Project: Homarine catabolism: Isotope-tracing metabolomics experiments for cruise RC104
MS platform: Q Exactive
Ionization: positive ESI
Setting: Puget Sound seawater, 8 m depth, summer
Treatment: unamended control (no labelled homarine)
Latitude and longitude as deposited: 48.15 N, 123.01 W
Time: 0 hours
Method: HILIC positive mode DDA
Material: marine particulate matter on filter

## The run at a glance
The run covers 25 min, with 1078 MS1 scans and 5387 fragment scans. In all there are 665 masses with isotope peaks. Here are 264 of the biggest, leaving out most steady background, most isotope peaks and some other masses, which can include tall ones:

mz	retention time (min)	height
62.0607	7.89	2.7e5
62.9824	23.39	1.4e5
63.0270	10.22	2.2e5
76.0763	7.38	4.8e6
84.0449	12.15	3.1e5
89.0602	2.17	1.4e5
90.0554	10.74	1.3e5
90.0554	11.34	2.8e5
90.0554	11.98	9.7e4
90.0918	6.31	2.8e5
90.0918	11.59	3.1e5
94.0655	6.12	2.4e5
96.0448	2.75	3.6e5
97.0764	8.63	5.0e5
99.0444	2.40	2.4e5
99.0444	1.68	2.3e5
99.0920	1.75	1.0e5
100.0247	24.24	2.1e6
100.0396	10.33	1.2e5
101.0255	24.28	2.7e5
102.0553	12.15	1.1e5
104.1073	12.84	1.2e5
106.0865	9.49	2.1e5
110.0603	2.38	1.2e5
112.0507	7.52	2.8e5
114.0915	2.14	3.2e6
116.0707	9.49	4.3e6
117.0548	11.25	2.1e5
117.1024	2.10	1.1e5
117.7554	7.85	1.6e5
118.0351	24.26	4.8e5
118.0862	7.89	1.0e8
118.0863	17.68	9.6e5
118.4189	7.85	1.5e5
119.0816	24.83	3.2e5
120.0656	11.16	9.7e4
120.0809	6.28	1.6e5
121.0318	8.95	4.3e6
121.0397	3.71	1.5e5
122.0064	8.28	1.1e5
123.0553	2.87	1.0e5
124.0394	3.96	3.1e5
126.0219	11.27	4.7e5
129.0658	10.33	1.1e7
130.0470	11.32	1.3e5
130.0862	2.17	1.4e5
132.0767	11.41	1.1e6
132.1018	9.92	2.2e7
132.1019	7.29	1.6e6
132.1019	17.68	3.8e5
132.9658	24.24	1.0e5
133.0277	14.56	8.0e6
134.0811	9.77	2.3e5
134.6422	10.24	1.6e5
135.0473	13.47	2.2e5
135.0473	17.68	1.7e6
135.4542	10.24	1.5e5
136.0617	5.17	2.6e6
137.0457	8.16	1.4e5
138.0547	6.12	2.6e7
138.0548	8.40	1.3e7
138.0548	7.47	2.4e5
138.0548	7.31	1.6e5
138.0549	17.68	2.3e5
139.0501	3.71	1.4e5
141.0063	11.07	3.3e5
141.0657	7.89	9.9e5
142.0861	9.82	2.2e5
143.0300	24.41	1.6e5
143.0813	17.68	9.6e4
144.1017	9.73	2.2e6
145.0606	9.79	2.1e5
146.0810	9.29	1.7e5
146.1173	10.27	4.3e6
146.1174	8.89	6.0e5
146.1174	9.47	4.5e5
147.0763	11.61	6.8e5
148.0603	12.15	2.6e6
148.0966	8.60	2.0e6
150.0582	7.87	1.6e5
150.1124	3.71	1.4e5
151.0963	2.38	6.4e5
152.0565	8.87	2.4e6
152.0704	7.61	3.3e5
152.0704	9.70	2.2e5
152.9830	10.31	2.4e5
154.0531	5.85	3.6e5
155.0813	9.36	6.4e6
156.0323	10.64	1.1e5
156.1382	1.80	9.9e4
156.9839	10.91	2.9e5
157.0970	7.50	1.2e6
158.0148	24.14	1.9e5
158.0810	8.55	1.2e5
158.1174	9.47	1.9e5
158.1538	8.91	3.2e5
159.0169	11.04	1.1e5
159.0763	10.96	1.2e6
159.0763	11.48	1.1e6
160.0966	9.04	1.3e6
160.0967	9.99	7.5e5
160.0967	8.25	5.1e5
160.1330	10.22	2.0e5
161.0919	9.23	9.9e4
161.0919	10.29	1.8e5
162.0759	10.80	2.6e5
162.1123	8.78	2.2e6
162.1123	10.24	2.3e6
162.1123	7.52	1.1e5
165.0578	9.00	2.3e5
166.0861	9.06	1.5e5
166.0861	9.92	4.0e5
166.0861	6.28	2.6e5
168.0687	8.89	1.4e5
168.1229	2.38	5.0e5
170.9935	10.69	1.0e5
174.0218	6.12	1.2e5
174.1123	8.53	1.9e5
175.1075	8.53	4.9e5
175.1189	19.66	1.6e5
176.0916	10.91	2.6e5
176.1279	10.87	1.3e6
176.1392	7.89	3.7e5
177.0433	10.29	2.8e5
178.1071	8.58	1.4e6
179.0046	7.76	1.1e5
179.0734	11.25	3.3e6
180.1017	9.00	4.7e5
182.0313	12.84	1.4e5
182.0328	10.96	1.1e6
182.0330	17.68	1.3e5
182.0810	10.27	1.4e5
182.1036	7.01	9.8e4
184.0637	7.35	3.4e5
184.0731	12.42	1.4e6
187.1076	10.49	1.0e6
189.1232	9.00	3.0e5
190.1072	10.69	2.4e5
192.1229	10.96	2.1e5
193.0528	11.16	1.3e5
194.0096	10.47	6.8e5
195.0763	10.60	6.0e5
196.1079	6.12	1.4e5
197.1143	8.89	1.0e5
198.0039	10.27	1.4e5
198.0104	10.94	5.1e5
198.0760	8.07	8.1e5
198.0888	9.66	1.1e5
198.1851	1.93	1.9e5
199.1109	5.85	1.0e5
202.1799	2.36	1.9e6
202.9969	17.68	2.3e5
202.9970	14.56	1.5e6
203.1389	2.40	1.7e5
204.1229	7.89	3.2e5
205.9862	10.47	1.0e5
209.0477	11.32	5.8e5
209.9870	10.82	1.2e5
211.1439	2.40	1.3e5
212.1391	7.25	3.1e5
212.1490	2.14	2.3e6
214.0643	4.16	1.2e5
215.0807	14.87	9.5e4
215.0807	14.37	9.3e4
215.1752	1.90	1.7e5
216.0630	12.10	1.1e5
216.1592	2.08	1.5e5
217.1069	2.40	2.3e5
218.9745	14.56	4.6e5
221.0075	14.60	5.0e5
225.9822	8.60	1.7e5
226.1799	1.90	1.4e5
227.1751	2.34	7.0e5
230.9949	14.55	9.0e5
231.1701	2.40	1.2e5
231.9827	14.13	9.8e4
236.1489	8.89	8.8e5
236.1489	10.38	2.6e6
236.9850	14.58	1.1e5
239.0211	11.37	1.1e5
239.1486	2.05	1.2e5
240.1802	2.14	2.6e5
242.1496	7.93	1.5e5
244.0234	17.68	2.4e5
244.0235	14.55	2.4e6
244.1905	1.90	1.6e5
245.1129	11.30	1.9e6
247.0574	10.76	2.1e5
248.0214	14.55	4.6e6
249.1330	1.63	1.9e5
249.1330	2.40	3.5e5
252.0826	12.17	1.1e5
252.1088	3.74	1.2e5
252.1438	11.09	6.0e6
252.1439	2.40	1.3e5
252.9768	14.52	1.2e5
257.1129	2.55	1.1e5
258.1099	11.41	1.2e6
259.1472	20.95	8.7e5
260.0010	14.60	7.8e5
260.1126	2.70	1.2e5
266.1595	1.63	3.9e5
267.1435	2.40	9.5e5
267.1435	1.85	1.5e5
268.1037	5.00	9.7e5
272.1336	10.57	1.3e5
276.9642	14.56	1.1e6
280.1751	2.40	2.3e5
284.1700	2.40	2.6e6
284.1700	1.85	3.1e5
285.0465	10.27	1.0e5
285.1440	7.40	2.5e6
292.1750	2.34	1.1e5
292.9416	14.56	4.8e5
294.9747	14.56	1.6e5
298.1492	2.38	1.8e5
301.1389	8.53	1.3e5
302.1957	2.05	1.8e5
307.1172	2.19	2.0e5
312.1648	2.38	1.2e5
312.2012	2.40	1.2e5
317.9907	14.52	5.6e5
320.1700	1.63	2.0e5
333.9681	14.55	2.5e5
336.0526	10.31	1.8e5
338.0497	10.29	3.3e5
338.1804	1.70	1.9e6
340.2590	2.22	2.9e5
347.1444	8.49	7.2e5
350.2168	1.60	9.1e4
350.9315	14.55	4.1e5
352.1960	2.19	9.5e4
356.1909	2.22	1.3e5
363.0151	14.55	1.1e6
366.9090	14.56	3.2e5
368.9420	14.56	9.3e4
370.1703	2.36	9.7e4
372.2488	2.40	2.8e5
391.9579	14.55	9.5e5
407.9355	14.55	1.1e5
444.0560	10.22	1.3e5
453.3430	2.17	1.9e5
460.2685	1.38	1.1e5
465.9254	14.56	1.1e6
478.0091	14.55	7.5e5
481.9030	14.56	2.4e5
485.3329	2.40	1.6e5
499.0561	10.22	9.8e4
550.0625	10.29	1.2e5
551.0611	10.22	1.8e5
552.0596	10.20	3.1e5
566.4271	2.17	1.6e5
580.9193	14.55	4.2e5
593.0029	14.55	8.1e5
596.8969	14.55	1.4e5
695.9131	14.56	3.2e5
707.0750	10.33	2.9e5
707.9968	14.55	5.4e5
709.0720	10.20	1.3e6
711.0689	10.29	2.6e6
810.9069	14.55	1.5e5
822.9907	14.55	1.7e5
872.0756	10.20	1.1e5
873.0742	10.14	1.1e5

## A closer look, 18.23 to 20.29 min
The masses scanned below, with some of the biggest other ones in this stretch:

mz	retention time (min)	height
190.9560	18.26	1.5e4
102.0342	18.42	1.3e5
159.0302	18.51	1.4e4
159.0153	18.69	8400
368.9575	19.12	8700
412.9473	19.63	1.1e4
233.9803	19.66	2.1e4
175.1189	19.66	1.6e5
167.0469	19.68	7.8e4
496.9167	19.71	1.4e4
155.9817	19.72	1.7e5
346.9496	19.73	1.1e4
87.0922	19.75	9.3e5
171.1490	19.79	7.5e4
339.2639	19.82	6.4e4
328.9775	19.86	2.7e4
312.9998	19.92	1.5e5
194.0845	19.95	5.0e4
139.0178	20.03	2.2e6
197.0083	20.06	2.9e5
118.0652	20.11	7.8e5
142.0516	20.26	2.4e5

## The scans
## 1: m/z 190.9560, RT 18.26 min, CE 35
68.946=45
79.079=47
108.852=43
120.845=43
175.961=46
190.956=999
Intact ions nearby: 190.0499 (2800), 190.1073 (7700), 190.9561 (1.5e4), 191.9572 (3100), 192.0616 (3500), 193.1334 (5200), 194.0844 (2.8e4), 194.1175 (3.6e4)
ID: Reads as inorganic or metal-containing ion.

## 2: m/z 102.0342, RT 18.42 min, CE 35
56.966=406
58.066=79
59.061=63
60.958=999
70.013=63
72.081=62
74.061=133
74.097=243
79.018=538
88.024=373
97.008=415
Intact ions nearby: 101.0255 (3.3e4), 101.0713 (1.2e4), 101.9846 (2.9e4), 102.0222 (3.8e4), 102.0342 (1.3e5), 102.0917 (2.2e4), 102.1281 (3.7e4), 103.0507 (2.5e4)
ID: Not annotated.

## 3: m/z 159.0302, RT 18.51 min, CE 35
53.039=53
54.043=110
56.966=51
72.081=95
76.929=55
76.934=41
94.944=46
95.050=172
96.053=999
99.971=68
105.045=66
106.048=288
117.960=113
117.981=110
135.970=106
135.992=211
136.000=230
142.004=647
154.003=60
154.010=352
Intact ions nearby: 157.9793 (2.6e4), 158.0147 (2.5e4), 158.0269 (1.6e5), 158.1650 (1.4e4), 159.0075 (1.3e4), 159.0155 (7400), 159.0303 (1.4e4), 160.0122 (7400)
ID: Composition C6H8NO2S+; not identified further. The selected precursor is its M+1 isotope peak. The spectrum may be mixed.

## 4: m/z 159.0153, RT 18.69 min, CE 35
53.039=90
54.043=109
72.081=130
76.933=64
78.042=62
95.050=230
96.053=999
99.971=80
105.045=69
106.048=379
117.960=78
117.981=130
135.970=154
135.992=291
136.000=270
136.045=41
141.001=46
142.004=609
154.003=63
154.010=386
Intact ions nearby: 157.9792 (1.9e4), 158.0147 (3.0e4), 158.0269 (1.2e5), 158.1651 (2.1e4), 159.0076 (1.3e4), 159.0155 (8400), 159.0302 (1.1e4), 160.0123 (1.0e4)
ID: Unassigned. The spectrum may be mixed.

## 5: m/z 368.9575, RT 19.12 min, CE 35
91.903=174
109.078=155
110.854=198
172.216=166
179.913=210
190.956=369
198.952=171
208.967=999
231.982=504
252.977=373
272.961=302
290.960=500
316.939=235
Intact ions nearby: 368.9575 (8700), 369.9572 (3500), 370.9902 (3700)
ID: Reads as inorganic or metal-containing ion.

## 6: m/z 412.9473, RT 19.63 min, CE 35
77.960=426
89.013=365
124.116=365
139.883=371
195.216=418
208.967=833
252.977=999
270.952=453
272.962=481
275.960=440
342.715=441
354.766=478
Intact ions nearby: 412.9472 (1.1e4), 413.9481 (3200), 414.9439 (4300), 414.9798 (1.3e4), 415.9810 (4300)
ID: Reads as inorganic or metal-containing ion.

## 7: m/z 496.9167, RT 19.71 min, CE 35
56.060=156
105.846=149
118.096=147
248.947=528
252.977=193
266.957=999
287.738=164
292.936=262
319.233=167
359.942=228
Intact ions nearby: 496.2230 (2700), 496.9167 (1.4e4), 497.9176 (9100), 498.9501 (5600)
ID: Reads as inorganic or metal-containing ion.

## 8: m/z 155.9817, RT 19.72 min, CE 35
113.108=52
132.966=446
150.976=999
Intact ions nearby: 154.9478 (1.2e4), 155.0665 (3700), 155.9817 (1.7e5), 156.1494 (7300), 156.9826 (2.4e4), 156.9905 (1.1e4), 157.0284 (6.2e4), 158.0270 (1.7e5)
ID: Reads as inorganic or metal-containing ion.

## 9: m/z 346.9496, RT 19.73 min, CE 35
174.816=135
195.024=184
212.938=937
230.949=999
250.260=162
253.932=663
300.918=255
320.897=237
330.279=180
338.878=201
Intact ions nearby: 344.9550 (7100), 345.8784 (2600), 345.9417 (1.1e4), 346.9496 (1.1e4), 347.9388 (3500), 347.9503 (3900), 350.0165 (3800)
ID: Reads as inorganic or metal-containing ion.

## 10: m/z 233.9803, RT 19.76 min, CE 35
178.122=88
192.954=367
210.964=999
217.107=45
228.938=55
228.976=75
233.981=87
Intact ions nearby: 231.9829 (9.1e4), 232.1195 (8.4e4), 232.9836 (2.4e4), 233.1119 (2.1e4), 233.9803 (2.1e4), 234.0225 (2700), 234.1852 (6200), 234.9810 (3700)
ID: Reads as inorganic or metal-containing ion.

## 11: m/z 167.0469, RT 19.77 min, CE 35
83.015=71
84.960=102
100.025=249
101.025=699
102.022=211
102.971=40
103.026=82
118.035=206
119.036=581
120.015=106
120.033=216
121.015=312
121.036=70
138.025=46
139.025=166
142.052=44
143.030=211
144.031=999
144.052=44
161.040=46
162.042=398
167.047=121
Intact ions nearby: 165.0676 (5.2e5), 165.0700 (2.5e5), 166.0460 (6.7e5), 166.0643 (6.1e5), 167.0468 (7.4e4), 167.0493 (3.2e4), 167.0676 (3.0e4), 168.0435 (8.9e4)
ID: No annotation. The spectrum may be mixed.

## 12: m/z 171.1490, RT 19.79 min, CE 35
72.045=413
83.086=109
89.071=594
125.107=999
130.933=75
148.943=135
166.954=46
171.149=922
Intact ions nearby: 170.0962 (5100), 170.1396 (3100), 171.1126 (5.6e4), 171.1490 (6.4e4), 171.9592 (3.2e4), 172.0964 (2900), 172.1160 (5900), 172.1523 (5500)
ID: C9H19N2O+; most likely C9H18N2O as [M+H]+. No structure assigned. A better scan would help confirm this.
Assigned peaks:
- 72.045: C3H6NO+
- 83.086: C6H11+
- 89.071: C3H9N2O+
- 125.107: C7H13N2+
- 171.149: precursor
Possible structures for C9H18N2O [M+H]+ (probability):
- 3-Cyclohexyl-1,1-dimethylurea, CN(C)C(=O)NC1CCCCC1 0.14
- none of these 0.86

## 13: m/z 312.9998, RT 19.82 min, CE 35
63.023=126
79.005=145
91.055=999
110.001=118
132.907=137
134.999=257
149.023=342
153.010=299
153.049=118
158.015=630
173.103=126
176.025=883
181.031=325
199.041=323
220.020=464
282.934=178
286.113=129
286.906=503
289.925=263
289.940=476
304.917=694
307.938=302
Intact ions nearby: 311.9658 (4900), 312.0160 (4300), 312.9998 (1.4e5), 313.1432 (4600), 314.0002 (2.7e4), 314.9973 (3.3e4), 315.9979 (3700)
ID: By mass alone: 149.023 C8H5O3+, 91.055 C7H7+, 63.023 C5H3+. Possible markers: 149.023 (phthalate), 91.055 (benzyl or tropylium).

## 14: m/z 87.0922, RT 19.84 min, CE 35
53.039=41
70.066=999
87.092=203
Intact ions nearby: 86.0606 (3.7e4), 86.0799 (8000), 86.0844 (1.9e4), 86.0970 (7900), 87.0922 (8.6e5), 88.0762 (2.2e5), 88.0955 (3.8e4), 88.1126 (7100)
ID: C4H11N2+; most likely C4H10N2 as [M+H]+. No structure assigned.
Assigned peaks:
- 70.066: C4H8N+
- 87.092: precursor

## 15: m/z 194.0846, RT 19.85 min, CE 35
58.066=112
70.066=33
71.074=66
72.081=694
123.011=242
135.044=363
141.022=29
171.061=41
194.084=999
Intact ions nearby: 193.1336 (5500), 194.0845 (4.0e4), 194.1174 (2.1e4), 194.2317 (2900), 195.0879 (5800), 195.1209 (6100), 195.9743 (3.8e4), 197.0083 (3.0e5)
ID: Ion formula probably C7H16NO3S+.
Assigned peaks:
- 58.066: C3H8N+
- 70.066: C4H8N+
- 72.081: C4H10N+
- 123.011: C3H7O3S+
- 194.084: precursor

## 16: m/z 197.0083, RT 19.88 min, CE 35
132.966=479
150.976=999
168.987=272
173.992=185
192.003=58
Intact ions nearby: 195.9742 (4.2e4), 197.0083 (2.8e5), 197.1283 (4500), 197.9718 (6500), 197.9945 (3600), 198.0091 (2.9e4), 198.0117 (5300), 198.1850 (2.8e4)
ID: Reads as inorganic or metal-containing ion.

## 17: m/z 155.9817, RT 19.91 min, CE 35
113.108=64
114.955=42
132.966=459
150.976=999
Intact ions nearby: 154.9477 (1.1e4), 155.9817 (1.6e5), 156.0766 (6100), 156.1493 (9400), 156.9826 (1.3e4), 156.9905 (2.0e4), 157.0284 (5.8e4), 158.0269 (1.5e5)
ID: Reads as inorganic or metal-containing ion.

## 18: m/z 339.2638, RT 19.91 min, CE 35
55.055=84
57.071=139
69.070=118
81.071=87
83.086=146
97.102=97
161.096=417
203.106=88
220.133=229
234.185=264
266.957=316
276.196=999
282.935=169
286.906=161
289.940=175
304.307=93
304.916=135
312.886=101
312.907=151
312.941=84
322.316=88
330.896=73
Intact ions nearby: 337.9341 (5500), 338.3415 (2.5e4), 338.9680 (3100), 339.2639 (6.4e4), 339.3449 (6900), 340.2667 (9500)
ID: Ion formula probably C19H35N2O3+. A better scan would help confirm this.
Assigned peaks:
- 55.055: C4H7+
- 57.071: C4H9+
- 69.070: C5H9+
- 81.071: C6H9+
- 83.086: C6H11+
- 97.102: C7H13+
- 161.096: C11H13O+
- 234.185: C15H24NO+
- 276.196: C17H26NO2+

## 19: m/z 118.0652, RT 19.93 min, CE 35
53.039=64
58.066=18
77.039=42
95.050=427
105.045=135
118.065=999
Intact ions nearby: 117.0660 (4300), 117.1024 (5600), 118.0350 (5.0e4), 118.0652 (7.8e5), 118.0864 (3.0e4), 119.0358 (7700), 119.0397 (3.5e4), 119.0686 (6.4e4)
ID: Ion formula probably C8H8N+.

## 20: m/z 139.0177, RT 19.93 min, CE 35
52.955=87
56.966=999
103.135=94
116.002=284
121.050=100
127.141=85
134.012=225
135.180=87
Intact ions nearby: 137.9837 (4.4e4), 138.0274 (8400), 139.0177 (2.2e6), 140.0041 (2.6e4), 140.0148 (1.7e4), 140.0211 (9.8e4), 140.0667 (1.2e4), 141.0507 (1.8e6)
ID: Reads as calcium adduct ion (CaC4H7N2O+).

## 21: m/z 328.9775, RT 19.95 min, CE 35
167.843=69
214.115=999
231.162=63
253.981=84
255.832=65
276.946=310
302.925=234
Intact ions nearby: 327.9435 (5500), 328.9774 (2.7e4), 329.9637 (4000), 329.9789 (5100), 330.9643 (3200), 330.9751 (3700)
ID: Reads as inorganic or metal-containing ion. A better scan would help confirm this.

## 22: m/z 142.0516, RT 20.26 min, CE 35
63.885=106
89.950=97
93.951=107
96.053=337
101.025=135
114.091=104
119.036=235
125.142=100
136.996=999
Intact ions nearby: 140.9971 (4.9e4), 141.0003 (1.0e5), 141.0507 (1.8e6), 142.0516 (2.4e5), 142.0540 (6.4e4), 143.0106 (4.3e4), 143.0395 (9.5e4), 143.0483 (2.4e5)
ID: No confident match or formula.

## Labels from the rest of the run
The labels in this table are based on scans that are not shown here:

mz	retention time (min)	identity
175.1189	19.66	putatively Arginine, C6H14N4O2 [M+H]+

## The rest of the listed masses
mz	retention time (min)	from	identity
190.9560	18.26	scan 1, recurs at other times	probably an inorganic or metal-containing ion (perhaps background, or a peak's tail)
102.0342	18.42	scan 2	unknown
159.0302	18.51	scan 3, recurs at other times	perhaps an isotope peak of C6H8NO2S+ (perhaps background, or a peak's tail)
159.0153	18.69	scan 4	unknown
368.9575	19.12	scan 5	probably an inorganic or metal-containing ion
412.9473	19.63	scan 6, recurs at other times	probably an inorganic or metal-containing ion (perhaps background, or a peak's tail)
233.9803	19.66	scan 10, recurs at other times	probably an inorganic or metal-containing ion (perhaps background, or a peak's tail)
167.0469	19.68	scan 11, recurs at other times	unknown (perhaps background, or a peak's tail)
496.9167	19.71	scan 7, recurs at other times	probably an inorganic or metal-containing ion (perhaps background, or a peak's tail)
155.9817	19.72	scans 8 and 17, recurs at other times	probably an inorganic or metal-containing ion (perhaps background, or a peak's tail)
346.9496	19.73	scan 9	probably an inorganic or metal-containing ion
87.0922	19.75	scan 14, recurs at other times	probably C4H10N2 [M+H]+ (perhaps background, or a peak's tail)
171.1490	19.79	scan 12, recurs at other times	probably C9H18N2O [M+H]+ (perhaps background, or a peak's tail)
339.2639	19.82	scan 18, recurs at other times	tentatively C19H35N2O3+ (perhaps background, or a peak's tail)
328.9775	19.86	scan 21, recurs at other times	probably an inorganic or metal-containing ion (perhaps background, or a peak's tail)
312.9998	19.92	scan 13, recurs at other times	unknown (perhaps background, or a peak's tail)
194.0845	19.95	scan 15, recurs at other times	tentatively C7H16NO3S+ (perhaps background, or a peak's tail)
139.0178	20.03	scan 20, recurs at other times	probably a calcium adduct ion (perhaps background, or a peak's tail)
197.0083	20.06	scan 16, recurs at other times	probably an inorganic or metal-containing ion (perhaps background, or a peak's tail)
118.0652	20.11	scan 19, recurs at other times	tentatively C8H8N+ (perhaps background, or a peak's tail)
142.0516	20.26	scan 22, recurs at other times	unknown (perhaps background, or a peak's tail)